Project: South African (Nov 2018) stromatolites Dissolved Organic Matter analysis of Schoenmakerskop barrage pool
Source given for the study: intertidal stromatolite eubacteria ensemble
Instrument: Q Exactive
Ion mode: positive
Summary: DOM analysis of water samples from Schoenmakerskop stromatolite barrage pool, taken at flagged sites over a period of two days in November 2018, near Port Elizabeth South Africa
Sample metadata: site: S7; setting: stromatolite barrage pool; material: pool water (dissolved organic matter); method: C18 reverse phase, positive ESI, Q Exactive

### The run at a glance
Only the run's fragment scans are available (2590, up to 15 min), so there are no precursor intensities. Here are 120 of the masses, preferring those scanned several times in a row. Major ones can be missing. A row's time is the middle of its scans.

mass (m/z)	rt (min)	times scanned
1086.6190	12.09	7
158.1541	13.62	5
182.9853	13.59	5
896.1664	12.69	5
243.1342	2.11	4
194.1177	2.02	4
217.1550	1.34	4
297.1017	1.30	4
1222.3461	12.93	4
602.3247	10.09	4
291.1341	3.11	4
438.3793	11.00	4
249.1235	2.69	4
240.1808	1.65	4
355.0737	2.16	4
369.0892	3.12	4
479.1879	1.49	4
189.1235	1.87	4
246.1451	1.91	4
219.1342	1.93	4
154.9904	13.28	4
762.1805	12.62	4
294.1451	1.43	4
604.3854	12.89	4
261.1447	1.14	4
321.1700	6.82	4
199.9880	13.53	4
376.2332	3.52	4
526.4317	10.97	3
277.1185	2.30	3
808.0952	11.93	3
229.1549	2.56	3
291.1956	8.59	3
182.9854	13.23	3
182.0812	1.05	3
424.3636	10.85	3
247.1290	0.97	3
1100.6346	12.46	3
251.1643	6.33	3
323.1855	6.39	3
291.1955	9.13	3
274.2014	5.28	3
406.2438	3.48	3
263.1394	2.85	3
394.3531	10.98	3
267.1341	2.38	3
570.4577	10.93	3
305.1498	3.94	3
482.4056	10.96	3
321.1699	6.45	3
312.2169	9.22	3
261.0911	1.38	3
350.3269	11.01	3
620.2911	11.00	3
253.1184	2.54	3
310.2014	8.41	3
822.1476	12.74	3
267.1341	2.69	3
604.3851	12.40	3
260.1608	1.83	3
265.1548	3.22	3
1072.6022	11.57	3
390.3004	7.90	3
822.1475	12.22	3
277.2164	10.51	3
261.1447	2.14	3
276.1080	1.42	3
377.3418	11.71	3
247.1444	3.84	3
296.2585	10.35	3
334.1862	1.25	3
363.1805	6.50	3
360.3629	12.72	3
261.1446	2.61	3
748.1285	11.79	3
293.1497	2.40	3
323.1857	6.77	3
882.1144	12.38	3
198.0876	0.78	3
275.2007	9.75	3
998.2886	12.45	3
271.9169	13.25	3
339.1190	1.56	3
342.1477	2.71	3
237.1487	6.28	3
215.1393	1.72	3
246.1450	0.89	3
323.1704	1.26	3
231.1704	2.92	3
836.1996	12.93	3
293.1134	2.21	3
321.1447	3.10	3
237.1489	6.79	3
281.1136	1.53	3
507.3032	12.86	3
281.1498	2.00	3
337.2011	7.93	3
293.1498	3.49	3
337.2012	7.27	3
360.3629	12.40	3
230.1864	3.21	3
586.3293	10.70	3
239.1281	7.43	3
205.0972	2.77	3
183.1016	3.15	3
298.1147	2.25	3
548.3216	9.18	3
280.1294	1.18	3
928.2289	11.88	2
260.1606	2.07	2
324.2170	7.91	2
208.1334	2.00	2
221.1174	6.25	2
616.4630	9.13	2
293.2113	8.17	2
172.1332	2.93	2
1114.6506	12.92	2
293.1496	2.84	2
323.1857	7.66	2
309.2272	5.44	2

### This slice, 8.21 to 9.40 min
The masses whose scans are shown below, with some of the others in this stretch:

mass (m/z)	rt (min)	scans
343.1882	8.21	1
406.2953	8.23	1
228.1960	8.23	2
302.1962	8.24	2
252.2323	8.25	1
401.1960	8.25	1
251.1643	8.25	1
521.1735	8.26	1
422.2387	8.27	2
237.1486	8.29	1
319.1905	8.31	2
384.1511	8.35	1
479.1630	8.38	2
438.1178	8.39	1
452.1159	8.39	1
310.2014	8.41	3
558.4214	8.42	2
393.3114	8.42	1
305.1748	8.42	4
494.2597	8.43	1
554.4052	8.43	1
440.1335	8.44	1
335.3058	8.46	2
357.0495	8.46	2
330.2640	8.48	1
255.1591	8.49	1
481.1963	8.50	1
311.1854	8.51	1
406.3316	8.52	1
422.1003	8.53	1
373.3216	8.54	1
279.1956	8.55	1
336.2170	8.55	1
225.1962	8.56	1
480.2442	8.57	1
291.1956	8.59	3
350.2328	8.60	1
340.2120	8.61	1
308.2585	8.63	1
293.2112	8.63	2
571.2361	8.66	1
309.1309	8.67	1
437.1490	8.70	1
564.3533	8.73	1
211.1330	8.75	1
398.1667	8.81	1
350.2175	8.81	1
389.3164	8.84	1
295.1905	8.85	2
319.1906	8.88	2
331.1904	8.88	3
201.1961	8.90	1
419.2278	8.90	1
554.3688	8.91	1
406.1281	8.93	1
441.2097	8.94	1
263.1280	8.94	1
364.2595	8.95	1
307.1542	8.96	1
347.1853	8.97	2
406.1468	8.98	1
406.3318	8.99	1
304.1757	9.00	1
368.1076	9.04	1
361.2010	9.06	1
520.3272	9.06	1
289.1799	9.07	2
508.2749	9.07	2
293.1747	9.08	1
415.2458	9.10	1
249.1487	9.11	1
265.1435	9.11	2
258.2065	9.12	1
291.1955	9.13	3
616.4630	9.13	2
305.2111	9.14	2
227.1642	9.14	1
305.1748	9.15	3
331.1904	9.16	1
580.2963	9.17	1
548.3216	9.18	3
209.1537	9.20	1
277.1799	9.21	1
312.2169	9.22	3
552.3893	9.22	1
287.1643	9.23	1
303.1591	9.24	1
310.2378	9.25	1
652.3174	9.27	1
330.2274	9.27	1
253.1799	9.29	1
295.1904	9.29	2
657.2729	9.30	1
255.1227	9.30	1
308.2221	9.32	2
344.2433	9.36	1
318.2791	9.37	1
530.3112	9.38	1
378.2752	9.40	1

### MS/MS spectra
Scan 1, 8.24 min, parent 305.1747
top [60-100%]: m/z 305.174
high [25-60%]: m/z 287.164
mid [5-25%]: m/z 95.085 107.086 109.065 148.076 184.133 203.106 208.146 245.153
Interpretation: Ion formula C18H25O4+; adduct and structure open. Confidence 1.00.
Annotated peaks:
- 305.174 C18H25O4+ precursor
- 287.164 C18H23O3+ loss of H2O
- 245.153 C16H21O2+ loss of C2H4O2
- 208.146 C13H20O2+•
- 203.106 C13H15O2+ loss of C5H10O2
- 109.065 C7H9O+ loss of C11H16O3
- 107.086 C8H11+ loss of C10H14O4
- 95.085 C7H11+

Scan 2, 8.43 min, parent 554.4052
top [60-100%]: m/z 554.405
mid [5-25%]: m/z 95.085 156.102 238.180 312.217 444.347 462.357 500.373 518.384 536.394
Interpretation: Likely formula C31H55NO7 ([M+H]+, ion C31H56NO7+). Confidence 0.87.
Annotated peaks:
- 554.405 C31H56NO7+ precursor
- 536.394 C31H54NO6+ loss of H2O
- 518.384 C31H52NO5+ loss of 2 H2O
- 500.373 C31H50NO4+ loss of 3 H2O
- 462.357 C28H48NO4+ loss of C3H8O3
- 444.347 C28H46NO3+
- 312.217 C17H30NO4+
- 238.180 C14H24NO2+
- 156.102 C8H14NO2+
- 95.085 C7H11+

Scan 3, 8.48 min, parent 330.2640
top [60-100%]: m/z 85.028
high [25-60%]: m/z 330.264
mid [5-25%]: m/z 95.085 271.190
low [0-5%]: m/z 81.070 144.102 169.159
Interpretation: Level 3: CAR 11:0 | C18H35NO4 | [M+H]+.
Annotated peaks:
- 330.264 C18H36NO4+ precursor
- 271.190 C15H27O4+ loss of C3H9N
- 95.085 C7H11+
- 85.028 C4H5O2+

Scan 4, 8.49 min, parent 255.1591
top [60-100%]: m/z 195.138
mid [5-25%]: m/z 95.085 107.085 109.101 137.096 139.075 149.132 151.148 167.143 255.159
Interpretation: Ion formula C14H23O4+; adduct and structure open. Confidence 0.99.
Annotated peaks:
- 255.159 C14H23O4+ precursor
- 195.138 C12H19O2+ loss of C2H4O2
- 167.143 C11H19O+ loss of C3H4O3
- 151.148 C11H19+ loss of C3H4O4
- 149.132 C11H17+ loss of C3H6O4
- 139.075 C8H11O2+ loss of C6H12O2
- 137.096 C9H13O+ loss of C5H10O3
- 109.101 C8H13+ loss of C6H10O4
- 107.085 C8H11+ loss of C6H12O4
- 95.085 C7H11+ loss of C7H12O4

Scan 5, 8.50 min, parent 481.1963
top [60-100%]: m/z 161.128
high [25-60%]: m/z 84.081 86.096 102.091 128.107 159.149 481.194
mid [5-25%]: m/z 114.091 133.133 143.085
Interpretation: By mass alone: 161.128 C7H17N2O2+, 159.149 C8H19N2O+, 143.085 C11H11+, 133.133 C6H17N2O+, 128.107 C7H14NO+, 114.091 C6H12NO+, 102.091 C5H12NO+, 86.096 C5H12N+, 84.081 C5H10N+. Commonly read as 86.096 (leucine or isoleucine immonium), 84.081 (lysine or pipecolate immonium), though other structures fit. Formula candidates: C26H29N2O7+ 0.33. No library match.

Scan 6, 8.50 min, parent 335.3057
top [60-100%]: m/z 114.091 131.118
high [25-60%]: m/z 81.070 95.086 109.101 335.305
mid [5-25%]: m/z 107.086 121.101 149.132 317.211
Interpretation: Likely formula C21H38N2O ([M+H]+, ion C21H39N2O+). Confidence 0.98.
Annotated peaks:
- 335.305 C21H39N2O+ precursor
- 149.132 C11H17+ loss of C10H22N2O
- 131.118 C6H15N2O+
- 114.091 C6H12NO+
- 109.101 C8H13+
- 107.086 C8H11+
- 95.086 C7H11+
- 81.070 C6H9+

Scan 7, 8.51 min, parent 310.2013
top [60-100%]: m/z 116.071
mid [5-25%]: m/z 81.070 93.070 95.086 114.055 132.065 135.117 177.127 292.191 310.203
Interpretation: Ion formula C17H28NO4+; adduct and structure open. Confidence 1.00.
Annotated peaks:
- 310.203 C17H28NO4+ precursor
- 292.191 C17H26NO3+ loss of H2O
- 177.127 C12H17O+ loss of C5H11NO3
- 135.117 C10H15+ loss of C7H13NO4
- 132.065 C5H10NO3+ loss of C12H18O
- 116.071 C5H10NO2+ loss of C12H18O2
- 114.055 C5H8NO2+ loss of C12H20O2
- 95.086 C7H11+
- 93.070 C7H9+
- 81.070 C6H9+

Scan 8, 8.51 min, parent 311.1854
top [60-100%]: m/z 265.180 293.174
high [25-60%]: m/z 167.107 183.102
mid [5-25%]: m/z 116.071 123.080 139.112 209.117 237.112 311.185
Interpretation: Ion formula C17H27O5+; adduct and structure open. Confidence 0.97.
Annotated peaks:
- 311.185 C17H27O5+ precursor
- 293.174 C17H25O4+ loss of H2O
- 265.180 C16H25O3+ loss of CH2O2
- 237.112 C13H17O4+ loss of C4H10O
- 209.117 C12H17O3+ loss of C5H10O2
- 183.102 C10H15O3+ loss of C7H12O2
- 167.107 C10H15O2+ loss of C7H12O3
- 139.112 C9H15O+ loss of C8H12O4

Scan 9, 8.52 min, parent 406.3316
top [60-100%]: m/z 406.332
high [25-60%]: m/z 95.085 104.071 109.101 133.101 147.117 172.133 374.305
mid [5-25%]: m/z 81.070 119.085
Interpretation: Likely formula C25H43NO3 ([M+H]+, ion C25H44NO3+). Confidence 0.84.
Annotated peaks:
- 406.332 C25H44NO3+ precursor
- 374.305 C24H40NO2+ loss of CH4O
- 172.133 C9H18NO2+
- 147.117 C11H15+
- 119.085 C9H11+
- 109.101 C8H13+
- 104.071 C4H10NO2+
- 95.085 C7H11+
- 81.070 C6H9+

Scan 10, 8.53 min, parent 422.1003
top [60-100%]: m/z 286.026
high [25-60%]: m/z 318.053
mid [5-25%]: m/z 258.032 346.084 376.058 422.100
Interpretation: O-Des[2-aminoethyl]-O-carboxymethyl dehydroamlodipine, C20H20ClNO7, [M+H]+, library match (level 2). SMILES CCOC(=O)c1c(COCC(=O)O)nc(C)c(C(=O)OC)c1-c1ccccc1Cl.
Annotated peaks:
- 422.100 C20H21ClNO7+ precursor
- 376.058 C18H15ClNO6+ loss of C2H6O
- 346.084 C18H17ClNO4+ (piece *Cc1nc(C)c(C(=O)OC)c(-c2ccccc2Cl)c1C(=O)OCC)
- 318.053 C16H13ClNO4+ loss of C4H8O3
- 286.026 C15H9ClNO3+ loss of C5H12O4

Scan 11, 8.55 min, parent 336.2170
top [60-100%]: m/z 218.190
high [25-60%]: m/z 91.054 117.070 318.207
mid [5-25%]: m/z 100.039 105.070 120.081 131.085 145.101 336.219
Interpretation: Ion formula C19H30NO4+; adduct and structure open. Confidence 1.00.
Annotated peaks:
- 336.219 C19H30NO4+ precursor
- 318.207 C19H28NO3+ loss of H2O
- 218.190 C15H24N+ loss of C4H6O4
- 145.101 C11H13+ loss of C8H17NO4
- 131.085 C10H11+
- 120.081 C8H10N+
- 117.070 C9H9+
- 105.070 C8H9+
- 100.039 C4H6NO2+
- 91.054 C7H7+

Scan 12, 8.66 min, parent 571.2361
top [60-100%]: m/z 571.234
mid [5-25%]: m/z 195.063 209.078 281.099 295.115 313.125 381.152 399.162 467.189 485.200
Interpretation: Likely formula C25H40O13 ([M+Na]+, ion C25H40NaO13+). Confidence 0.98. Likely class: Carboxylic acids and derivatives.
Candidates for C25H40O13 [M+Na]+, with the chance of each:
- COC(=O)CC(C)OC(=O)CC(C)OC(=O)CC(C)OC(=O)CC(C)OC(=O)CC(C)OC(=O)CC(C)O (in silico): 0.08
- CCC(O)C(=O)OC(CC)C(=O)OC(CC)C(=O)OC(CC)C(=O)OC(CC)C(=O)OC(CC)C(=O)OC: 0.05
- other: 0.87
Annotated peaks:
- 571.234 C25H40NaO13+ precursor
- 467.189 C21H32NaO10+ loss of C4H8O3
- 399.162 C17H28NaO9+ loss of C8H12O4
- 381.152 C17H26NaO8+ loss of C8H14O5
- 313.125 C13H22NaO7+
- 295.115 C13H20NaO6+
- 281.099 C12H18NaO6+
- 209.078 C9H14NaO4+
- 195.063 C8H12NaO4+

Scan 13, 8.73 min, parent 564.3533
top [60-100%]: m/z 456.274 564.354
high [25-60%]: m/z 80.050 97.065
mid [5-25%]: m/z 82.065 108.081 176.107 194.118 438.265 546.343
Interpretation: Ion formula C31H50NO8+; adduct and structure open. Confidence 0.93.
Annotated peaks:
- 564.354 C31H50NO8+ precursor
- 546.343 C31H48NO7+ loss of H2O
- 194.118 C11H16NO2+
- 176.107 C11H14NO+
- 108.081 C7H10N+
- 97.065 C6H9O+
- 82.065 C5H8N+
- 80.050 C5H6N+

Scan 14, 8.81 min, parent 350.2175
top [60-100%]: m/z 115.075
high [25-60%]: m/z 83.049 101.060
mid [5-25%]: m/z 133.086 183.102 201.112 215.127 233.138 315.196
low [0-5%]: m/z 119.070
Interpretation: Likely formula C16H28O7 ([M+NH4]+, ion C16H32NO7+). Confidence 0.97.
Annotated peaks:
- 233.138 C11H21O5+ loss of C5H11NO2
- 215.127 C11H19O4+ loss of C5H13NO3
- 201.112 C10H17O4+ loss of C6H15NO3
- 183.102 C10H15O3+
- 119.070 C5H11O3+
- 115.075 C6H11O2+
- 101.060 C5H9O2+
- 83.049 C5H7O+

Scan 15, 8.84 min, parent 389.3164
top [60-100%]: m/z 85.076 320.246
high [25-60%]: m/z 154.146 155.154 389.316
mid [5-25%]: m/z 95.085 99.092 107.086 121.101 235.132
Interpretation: Formula candidates: C24H41N2O2+ 0.53. Top candidate: [M+H]+ of C24H40N2O2. Under C24H41N2O2+: assigned ions: 155.154 C9H19N2+, 107.086 C8H11+, 99.092 C5H11N2+, 95.085 C7H11+, 85.076 C4H9N2+. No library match.

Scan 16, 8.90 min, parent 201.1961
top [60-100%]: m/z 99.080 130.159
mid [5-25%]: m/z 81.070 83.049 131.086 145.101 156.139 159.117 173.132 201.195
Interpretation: Likely formula C11H24N2O ([M+H]+, ion C11H25N2O+). Confidence 0.93.
Annotated peaks:
- 201.195 C11H25N2O+ precursor
- 156.139 C9H18NO+ loss of C2H7N
- 130.159 C8H20N+ loss of C3H5NO
- 99.080 C6H11O+ loss of C5H14N2
- 83.049 C5H7O+
- 81.070 C6H9+

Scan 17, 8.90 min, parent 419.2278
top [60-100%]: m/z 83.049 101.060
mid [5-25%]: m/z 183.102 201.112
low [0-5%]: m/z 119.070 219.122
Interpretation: Tentative composition C20H35O9+. This ion alone may not settle the call. Confidence 0.85.
Annotated peaks:
- 201.112 C10H17O4+
- 183.102 C10H15O3+
- 119.070 C5H11O3+
- 101.060 C5H9O2+
- 83.049 C5H7O+

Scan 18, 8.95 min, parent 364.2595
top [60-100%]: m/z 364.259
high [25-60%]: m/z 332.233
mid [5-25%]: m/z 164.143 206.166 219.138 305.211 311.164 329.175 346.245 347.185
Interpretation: Likely formula C20H33N3O3 ([M+H]+, ion C20H34N3O3+). Confidence 0.77.
Annotated peaks:
- 364.259 C20H34N3O3+ precursor
- 332.233 C19H30N3O2+ loss of CH4O
- 305.211 C19H29O3+ loss of CH5N3
- 219.138 C14H19O2+ loss of C6H15N3O
- 206.166 C14H22O+•
- 164.143 C11H18N+

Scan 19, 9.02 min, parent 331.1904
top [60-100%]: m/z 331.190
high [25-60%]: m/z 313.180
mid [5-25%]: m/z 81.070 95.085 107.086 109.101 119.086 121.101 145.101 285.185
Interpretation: Ion formula C20H27O4+; adduct and structure open. Confidence 1.00.
Annotated peaks:
- 331.190 C20H27O4+ precursor
- 313.180 C20H25O3+ loss of H2O
- 285.185 C19H25O2+ loss of CH2O2
- 145.101 C11H13+ loss of C9H14O4
- 119.086 C9H11+
- 109.101 C8H13+
- 107.086 C8H11+
- 95.085 C7H11+
- 81.070 C6H9+

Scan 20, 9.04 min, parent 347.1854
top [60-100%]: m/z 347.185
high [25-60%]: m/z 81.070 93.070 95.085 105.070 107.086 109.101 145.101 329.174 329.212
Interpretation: Ion formula C20H27O5+; adduct and structure open. Confidence 1.00.
Annotated peaks:
- 347.185 C20H27O5+ precursor
- 329.174 C20H25O4+ loss of H2O
- 145.101 C11H13+
- 109.101 C8H13+
- 107.086 C8H11+
- 105.070 C8H9+
- 95.085 C7H11+
- 93.070 C7H9+
- 81.070 C6H9+

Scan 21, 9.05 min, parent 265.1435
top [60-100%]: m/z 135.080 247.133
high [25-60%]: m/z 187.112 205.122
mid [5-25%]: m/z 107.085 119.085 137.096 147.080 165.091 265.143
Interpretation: Ion formula C15H21O4+; adduct and structure open. Confidence 1.00.
Annotated peaks:
- 265.143 C15H21O4+ precursor
- 247.133 C15H19O3+ loss of H2O
- 205.122 C13H17O2+ loss of C2H4O2
- 187.112 C13H15O+ loss of C2H6O3
- 165.091 C10H13O2+ loss of C5H8O2
- 147.080 C10H11O+ loss of C5H10O3
- 137.096 C9H13O+ loss of C6H8O3
- 135.080 C9H11O+ loss of C6H10O3
- 119.085 C9H11+ loss of C6H10O4
- 107.085 C8H11+ loss of C7H10O4

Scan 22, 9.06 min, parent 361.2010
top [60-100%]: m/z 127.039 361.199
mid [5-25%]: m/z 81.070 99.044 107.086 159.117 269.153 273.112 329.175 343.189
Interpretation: Ion formula C21H29O5+; adduct and structure open. Confidence 1.00.
Annotated peaks:
- 361.199 C21H29O5+ precursor
- 343.189 C21H27O4+ loss of H2O
- 329.175 C20H25O4+ loss of CH4O
- 273.112 C16H17O4+ loss of C5H12O
- 269.153 C18H21O2+ loss of C3H8O3
- 159.117 C12H15+
- 127.039 C6H7O3+
- 107.086 C8H11+
- 99.044 C5H7O2+
- 81.070 C6H9+

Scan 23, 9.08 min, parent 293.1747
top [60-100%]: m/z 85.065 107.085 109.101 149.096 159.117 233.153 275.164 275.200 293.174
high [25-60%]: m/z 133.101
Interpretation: Ion formula C17H25O4+; adduct and structure open. Confidence 0.99.
Annotated peaks:
- 293.174 C17H25O4+ precursor
- 275.164 C17H23O3+ loss of H2O
- 233.153 C15H21O2+ loss of C2H4O2
- 159.117 C12H15+ loss of C5H10O4
- 149.096 C10H13O+ loss of C7H12O3
- 109.101 C8H13+ loss of C9H12O4
- 107.085 C8H11+ loss of C9H14O4
- 85.065 C5H9O+

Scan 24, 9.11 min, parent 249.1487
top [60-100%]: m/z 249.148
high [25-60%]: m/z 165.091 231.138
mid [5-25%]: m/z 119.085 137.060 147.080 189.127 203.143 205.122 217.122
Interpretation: Ion formula C15H21O3+; adduct and structure open. Confidence 1.00.
Annotated peaks:
- 249.148 C15H21O3+ precursor
- 231.138 C15H19O2+ loss of H2O
- 217.122 C14H17O2+ loss of CH4O
- 205.122 C13H17O2+ loss of C2H4O
- 203.143 C14H19O+ loss of CH2O2
- 189.127 C13H17O+ loss of C2H4O2
- 165.091 C10H13O2+ loss of C5H8O
- 147.080 C10H11O+ loss of C5H10O2
- 137.060 C8H9O2+ loss of C7H12O
- 119.085 C9H11+ loss of C6H10O3

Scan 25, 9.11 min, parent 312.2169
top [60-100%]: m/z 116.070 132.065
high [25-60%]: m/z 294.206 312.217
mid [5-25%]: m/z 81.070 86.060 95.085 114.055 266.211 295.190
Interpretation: Ion formula C17H30NO4+; adduct and structure open. Confidence 1.00.
Annotated peaks:
- 312.217 C17H30NO4+ precursor
- 295.190 C17H27O4+ loss of NH3
- 294.206 C17H28NO3+ loss of H2O
- 266.211 C16H28NO2+ loss of CH2O2
- 132.065 C5H10NO3+ loss of C12H20O
- 116.070 C5H10NO2+ loss of C12H20O2
- 114.055 C5H8NO2+ loss of C12H22O2
- 95.085 C7H11+
- 86.060 C4H8NO+
- 81.070 C6H9+

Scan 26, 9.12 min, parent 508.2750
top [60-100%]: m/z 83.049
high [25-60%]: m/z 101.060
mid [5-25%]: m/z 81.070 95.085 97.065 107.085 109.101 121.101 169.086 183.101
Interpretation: Likely formula C23H38O11 ([M+NH4]+, ion C23H42NO11+). Confidence 0.95.
Annotated peaks:
- 183.101 C10H15O3+
- 169.086 C9H13O3+
- 109.101 C8H13+
- 107.085 C8H11+
- 101.060 C5H9O2+
- 97.065 C6H9O+
- 95.085 C7H11+
- 83.049 C5H7O+
- 81.070 C6H9+

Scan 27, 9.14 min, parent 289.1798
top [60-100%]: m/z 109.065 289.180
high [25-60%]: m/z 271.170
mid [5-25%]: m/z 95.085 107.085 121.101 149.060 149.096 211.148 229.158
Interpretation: Ion formula C18H25O3+; adduct and structure open. Confidence 1.00.
Annotated peaks:
- 289.180 C18H25O3+ precursor
- 271.170 C18H23O2+ loss of H2O
- 229.158 C16H21O+ loss of C2H4O2
- 211.148 C16H19+ loss of C2H6O3
- 149.096 C10H13O+ loss of C8H12O2
- 149.060 C9H9O2+ loss of C9H16O
- 109.065 C7H9O+ loss of C11H16O2
- 107.085 C8H11+ loss of C10H14O3
- 95.085 C7H11+ loss of C11H14O3

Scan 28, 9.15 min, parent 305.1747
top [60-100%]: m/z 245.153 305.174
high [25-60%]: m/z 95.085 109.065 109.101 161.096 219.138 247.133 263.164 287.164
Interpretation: Ion formula C18H25O4+; adduct and structure open. Confidence 1.00.
Annotated peaks:
- 305.174 C18H25O4+ precursor
- 287.164 C18H23O3+ loss of H2O
- 263.164 C16H23O3+ loss of C2H2O
- 247.133 C15H19O3+ loss of C3H6O
- 245.153 C16H21O2+ loss of C2H4O2
- 219.138 C14H19O2+ loss of C4H6O2
- 161.096 C11H13O+ loss of C7H12O3
- 109.101 C8H13+ loss of C10H12O4
- 109.065 C7H9O+ loss of C11H16O3
- 95.085 C7H11+

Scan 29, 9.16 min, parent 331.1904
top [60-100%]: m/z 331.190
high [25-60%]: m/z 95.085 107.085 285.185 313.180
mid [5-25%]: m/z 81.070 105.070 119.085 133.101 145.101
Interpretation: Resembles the [M+H-H2O]+ spectrum of 7-hydroxy-1,4a-dimethyl-9-oxo-7-propan-2-yl-2,3,4,4b,5,6,10,10a-octahydrophenanthrene-1-carboxylic acid (CC(C)C1(O)C=C2C(=O)CC3C(C)(C(=O)O)CCCC3(C)C2CC1, m/z 317.2111); the precursor differs by +O -H2. Ion formula C20H27O4+. The scaffold is a hypothesis.
Annotated peaks:
- 331.190 C20H27O4+ precursor
- 313.180 C20H25O3+ loss of H2O
- 285.185 C19H25O2+ loss of CH2O2
- 145.101 C11H13+ loss of C9H14O4
- 119.085 C9H11+
- 107.085 C8H11+
- 105.070 C8H9+
- 95.085 C7H11+
- 81.070 C6H9+

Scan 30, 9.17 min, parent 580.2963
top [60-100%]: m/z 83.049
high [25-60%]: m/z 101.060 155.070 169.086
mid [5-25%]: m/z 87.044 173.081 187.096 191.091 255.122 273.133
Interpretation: Likely formula C26H42O13 ([M+NH4]+, ion C26H46NO13+). Confidence 0.98. Likely class: Carboxylic acids and derivatives.
Annotated peaks:
- 273.133 C13H21O6+
- 255.122 C13H19O5+
- 191.091 C8H15O5+
- 187.096 C9H15O4+
- 173.081 C8H13O4+
- 169.086 C9H13O3+
- 155.070 C8H11O3+
- 101.060 C5H9O2+
- 87.044 C4H7O2+
- 83.049 C5H7O+

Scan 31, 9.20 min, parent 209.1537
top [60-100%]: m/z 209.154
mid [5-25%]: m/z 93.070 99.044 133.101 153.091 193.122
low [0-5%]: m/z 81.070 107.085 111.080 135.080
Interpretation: Ion formula C13H21O2+; adduct and structure open. Confidence 1.00.
Annotated peaks:
- 209.154 C13H21O2+ precursor
- 193.122 C12H17O2+ loss of CH4
- 153.091 C9H13O2+ loss of C4H8
- 135.080 C9H11O+ loss of C4H10O
- 111.080 C7H11O+ loss of C6H10O
- 107.085 C8H11+ loss of C5H10O2
- 99.044 C5H7O2+ loss of C8H14
- 93.070 C7H9+ loss of C6H12O2
- 81.070 C6H9+ loss of C7H12O2

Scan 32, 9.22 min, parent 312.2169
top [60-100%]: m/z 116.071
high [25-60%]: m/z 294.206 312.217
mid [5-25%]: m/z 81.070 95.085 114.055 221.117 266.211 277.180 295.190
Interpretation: Ion formula C17H30NO4+; adduct and structure open. Confidence 1.00.
Annotated peaks:
- 312.217 C17H30NO4+ precursor
- 295.190 C17H27O4+ loss of NH3
- 294.206 C17H28NO3+ loss of H2O
- 277.180 C17H25O3+ loss of H2O + NH3
- 266.211 C16H28NO2+ loss of CH2O2
- 116.071 C5H10NO2+ loss of C12H20O2
- 114.055 C5H8NO2+ loss of C12H22O2
- 95.085 C7H11+
- 81.070 C6H9+

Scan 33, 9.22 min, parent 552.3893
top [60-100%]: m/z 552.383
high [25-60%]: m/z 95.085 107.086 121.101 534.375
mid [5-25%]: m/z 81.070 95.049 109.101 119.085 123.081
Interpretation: By mass alone: 119.085 C9H11+, 109.101 C8H13+, 107.086 C8H11+, 95.085 C7H11+, 95.049 C6H7O+, 81.070 C6H9+. No confident formula. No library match.

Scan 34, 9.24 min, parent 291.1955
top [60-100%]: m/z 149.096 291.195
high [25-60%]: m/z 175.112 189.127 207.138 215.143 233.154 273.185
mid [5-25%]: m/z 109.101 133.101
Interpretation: Ion formula C18H27O3+; adduct and structure open. Confidence 1.00.
Annotated peaks:
- 291.195 C18H27O3+ precursor
- 273.185 C18H25O2+ loss of H2O
- 233.154 C15H21O2+ loss of C3H6O
- 215.143 C15H19O+ loss of C3H8O2
- 207.138 C13H19O2+ loss of C5H8O
- 189.127 C13H17O+ loss of C5H10O2
- 175.112 C12H15O+ loss of C6H12O2
- 149.096 C10H13O+ loss of C8H14O2
- 109.101 C8H13+ loss of C10H14O3

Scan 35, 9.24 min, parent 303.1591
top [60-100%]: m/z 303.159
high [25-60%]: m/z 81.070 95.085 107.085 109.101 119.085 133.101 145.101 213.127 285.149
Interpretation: Ion formula C18H23O4+; adduct and structure open. Confidence 0.91.
Annotated peaks:
- 303.159 C18H23O4+ precursor
- 285.149 C18H21O3+ loss of H2O
- 213.127 C15H17O+ loss of C3H6O3
- 145.101 C11H13+ loss of C7H10O4
- 119.085 C9H11+ loss of C9H12O4
- 109.101 C8H13+ loss of C10H10O4
- 107.085 C8H11+ loss of C10H12O4
- 95.085 C7H11+
- 81.070 C6H9+

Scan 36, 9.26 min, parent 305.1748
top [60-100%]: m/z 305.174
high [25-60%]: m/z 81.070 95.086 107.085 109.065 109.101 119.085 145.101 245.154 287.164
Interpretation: Ion formula C18H25O4+; adduct and structure open. Confidence 1.00.
Annotated peaks:
- 305.174 C18H25O4+ precursor
- 287.164 C18H23O3+ loss of H2O
- 245.154 C16H21O2+ loss of C2H4O2
- 145.101 C11H13+ loss of C7H12O4
- 119.085 C9H11+ loss of C9H14O4
- 109.101 C8H13+ loss of C10H12O4
- 109.065 C7H9O+ loss of C11H16O3
- 107.085 C8H11+ loss of C10H14O4
- 95.086 C7H11+
- 81.070 C6H9+

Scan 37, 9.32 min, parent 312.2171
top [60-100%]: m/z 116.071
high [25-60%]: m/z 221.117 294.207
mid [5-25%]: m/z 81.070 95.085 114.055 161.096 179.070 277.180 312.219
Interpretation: Likely formula C17H29NO4 ([M+H]+, ion C17H30NO4+). Confidence 0.82.
Annotated peaks:
- 312.219 C17H30NO4+ precursor
- 294.207 C17H28NO3+ loss of H2O
- 277.180 C17H25O3+ loss of H2O + NH3
- 161.096 C11H13O+
- 116.071 C5H10NO2+ loss of C12H20O2
- 114.055 C5H8NO2+ loss of C12H22O2
- 95.085 C7H11+
- 81.070 C6H9+

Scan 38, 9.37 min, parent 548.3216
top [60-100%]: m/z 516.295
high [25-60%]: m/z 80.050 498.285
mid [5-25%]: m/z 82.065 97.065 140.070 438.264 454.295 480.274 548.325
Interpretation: Ion formula C30H46NO8+; adduct and structure open. Confidence 0.94.
Annotated peaks:
- 548.325 C30H46NO8+ precursor
- 516.295 C29H42NO7+ loss of CH4O
- 498.285 C29H40NO6+
- 480.274 C29H38NO5+
- 454.295 C28H40NO4+ loss of C2H6O4
- 438.264 C27H36NO4+
- 140.070 C7H10NO2+
- 97.065 C6H9O+
- 82.065 C5H8N+
- 80.050 C5H6N+

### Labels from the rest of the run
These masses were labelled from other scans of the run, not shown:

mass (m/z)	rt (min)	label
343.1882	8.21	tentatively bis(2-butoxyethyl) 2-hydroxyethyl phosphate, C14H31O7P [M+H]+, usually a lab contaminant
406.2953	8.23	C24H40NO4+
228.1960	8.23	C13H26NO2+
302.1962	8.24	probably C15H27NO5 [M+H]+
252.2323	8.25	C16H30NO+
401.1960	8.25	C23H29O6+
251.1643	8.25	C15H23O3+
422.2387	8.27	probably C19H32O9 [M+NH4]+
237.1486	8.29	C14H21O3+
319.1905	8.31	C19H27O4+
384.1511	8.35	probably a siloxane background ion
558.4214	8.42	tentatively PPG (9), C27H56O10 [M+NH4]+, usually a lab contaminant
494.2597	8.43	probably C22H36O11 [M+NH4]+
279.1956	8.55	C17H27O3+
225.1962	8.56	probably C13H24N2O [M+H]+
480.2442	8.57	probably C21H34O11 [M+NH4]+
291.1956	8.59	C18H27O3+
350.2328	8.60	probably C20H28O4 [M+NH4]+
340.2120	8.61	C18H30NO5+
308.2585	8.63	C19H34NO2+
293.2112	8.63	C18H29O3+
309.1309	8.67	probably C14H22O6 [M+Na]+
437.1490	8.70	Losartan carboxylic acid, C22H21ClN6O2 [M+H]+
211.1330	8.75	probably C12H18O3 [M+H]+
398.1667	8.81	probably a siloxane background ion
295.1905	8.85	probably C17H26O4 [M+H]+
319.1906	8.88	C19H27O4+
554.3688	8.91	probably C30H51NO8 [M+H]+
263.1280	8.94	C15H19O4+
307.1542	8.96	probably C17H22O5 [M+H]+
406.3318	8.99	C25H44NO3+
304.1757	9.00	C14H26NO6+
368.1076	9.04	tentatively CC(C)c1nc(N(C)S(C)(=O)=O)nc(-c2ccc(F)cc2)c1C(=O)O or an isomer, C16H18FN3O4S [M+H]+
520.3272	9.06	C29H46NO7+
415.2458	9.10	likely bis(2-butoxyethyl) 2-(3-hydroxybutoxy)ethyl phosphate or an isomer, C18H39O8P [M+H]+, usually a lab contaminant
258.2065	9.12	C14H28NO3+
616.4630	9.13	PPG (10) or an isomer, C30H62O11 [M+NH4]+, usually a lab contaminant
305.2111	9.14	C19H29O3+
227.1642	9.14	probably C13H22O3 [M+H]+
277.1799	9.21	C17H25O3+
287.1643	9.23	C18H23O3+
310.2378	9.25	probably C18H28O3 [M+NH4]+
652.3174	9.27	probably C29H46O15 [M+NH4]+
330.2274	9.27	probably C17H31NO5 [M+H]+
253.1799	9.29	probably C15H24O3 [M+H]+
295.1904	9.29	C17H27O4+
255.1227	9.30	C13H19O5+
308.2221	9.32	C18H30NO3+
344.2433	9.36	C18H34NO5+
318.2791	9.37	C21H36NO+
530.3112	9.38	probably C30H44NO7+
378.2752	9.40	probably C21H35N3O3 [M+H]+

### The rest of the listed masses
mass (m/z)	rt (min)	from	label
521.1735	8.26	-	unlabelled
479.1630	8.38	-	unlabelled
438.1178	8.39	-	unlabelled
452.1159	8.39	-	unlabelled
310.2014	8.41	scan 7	C17H28NO4+
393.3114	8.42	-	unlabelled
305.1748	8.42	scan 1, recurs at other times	C18H25O4+ (perhaps background, or a peak's tail)
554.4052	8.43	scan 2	probably C31H55NO7 [M+H]+
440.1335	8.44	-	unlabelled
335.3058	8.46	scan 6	probably C21H38N2O [M+H]+
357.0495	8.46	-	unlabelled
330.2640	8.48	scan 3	CAR 11:0, C18H35NO4 [M+H]+
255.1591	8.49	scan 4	C14H23O4+
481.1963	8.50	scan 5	unlabelled
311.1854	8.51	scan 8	C17H27O5+
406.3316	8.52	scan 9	probably C25H43NO3 [M+H]+
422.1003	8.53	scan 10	putatively O-Des[2-aminoethyl]-O-carboxymethyl dehydroamlodipine, C20H20ClNO7 [M+H]+
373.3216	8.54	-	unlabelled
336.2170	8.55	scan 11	C19H30NO4+
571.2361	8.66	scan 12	probably C25H40O13 [M+Na]+
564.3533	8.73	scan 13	C31H50NO8+
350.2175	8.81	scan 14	probably C16H28O7 [M+NH4]+
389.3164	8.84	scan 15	unlabelled
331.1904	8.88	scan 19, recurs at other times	C20H27O4+ (perhaps background, or a peak's tail)
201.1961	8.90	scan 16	probably C11H24N2O [M+H]+
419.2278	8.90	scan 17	tentatively C20H35O9+
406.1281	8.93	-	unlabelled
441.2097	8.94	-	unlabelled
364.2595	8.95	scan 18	probably C20H33N3O3 [M+H]+
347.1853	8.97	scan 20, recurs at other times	C20H27O5+ (perhaps background, or a peak's tail)
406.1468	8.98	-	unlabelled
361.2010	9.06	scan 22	C21H29O5+
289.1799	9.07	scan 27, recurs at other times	C18H25O3+ (perhaps background, or a peak's tail)
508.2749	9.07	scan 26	probably C23H38O11 [M+NH4]+
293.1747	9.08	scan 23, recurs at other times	C17H25O4+ (perhaps background, or a peak's tail)
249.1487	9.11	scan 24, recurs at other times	C15H21O3+ (perhaps background, or a peak's tail)
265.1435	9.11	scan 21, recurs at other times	C15H21O4+ (perhaps background, or a peak's tail)
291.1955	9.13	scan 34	C18H27O3+
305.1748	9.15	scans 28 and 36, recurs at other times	C18H25O4+ (perhaps background, or a peak's tail)
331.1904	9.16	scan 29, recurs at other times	C20H27O4+ (perhaps background, or a peak's tail)
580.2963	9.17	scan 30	probably C26H42O13 [M+NH4]+
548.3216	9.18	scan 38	C30H46NO8+
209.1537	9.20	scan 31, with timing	probably [M+H-H2O]+ of the molecule that gives 227.1642 (C13H22O3)
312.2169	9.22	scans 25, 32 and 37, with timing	probably [M+H-H2O]+ of the molecule that gives 330.2274 (C17H31NO5)
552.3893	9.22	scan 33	unlabelled
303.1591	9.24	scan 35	C18H23O4+
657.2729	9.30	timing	probably [M+Na]+ of the molecule that gives 652.3174 (C29H46O15)

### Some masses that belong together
- At 9.14 min, 2 masses probably come from one molecule, C13H22O3: 227.1642 [M+H]+ and 209.1537 [M+H-H2O]+.
- At 9.27 min, 2 masses probably come from one molecule, C29H46O15: 652.3174 [M+NH4]+ and 657.2729 [M+Na]+.
- At 9.27 min, 2 masses probably come from one molecule, C17H31NO5: 330.2274 [M+H]+ and 312.2169 [M+H-H2O]+.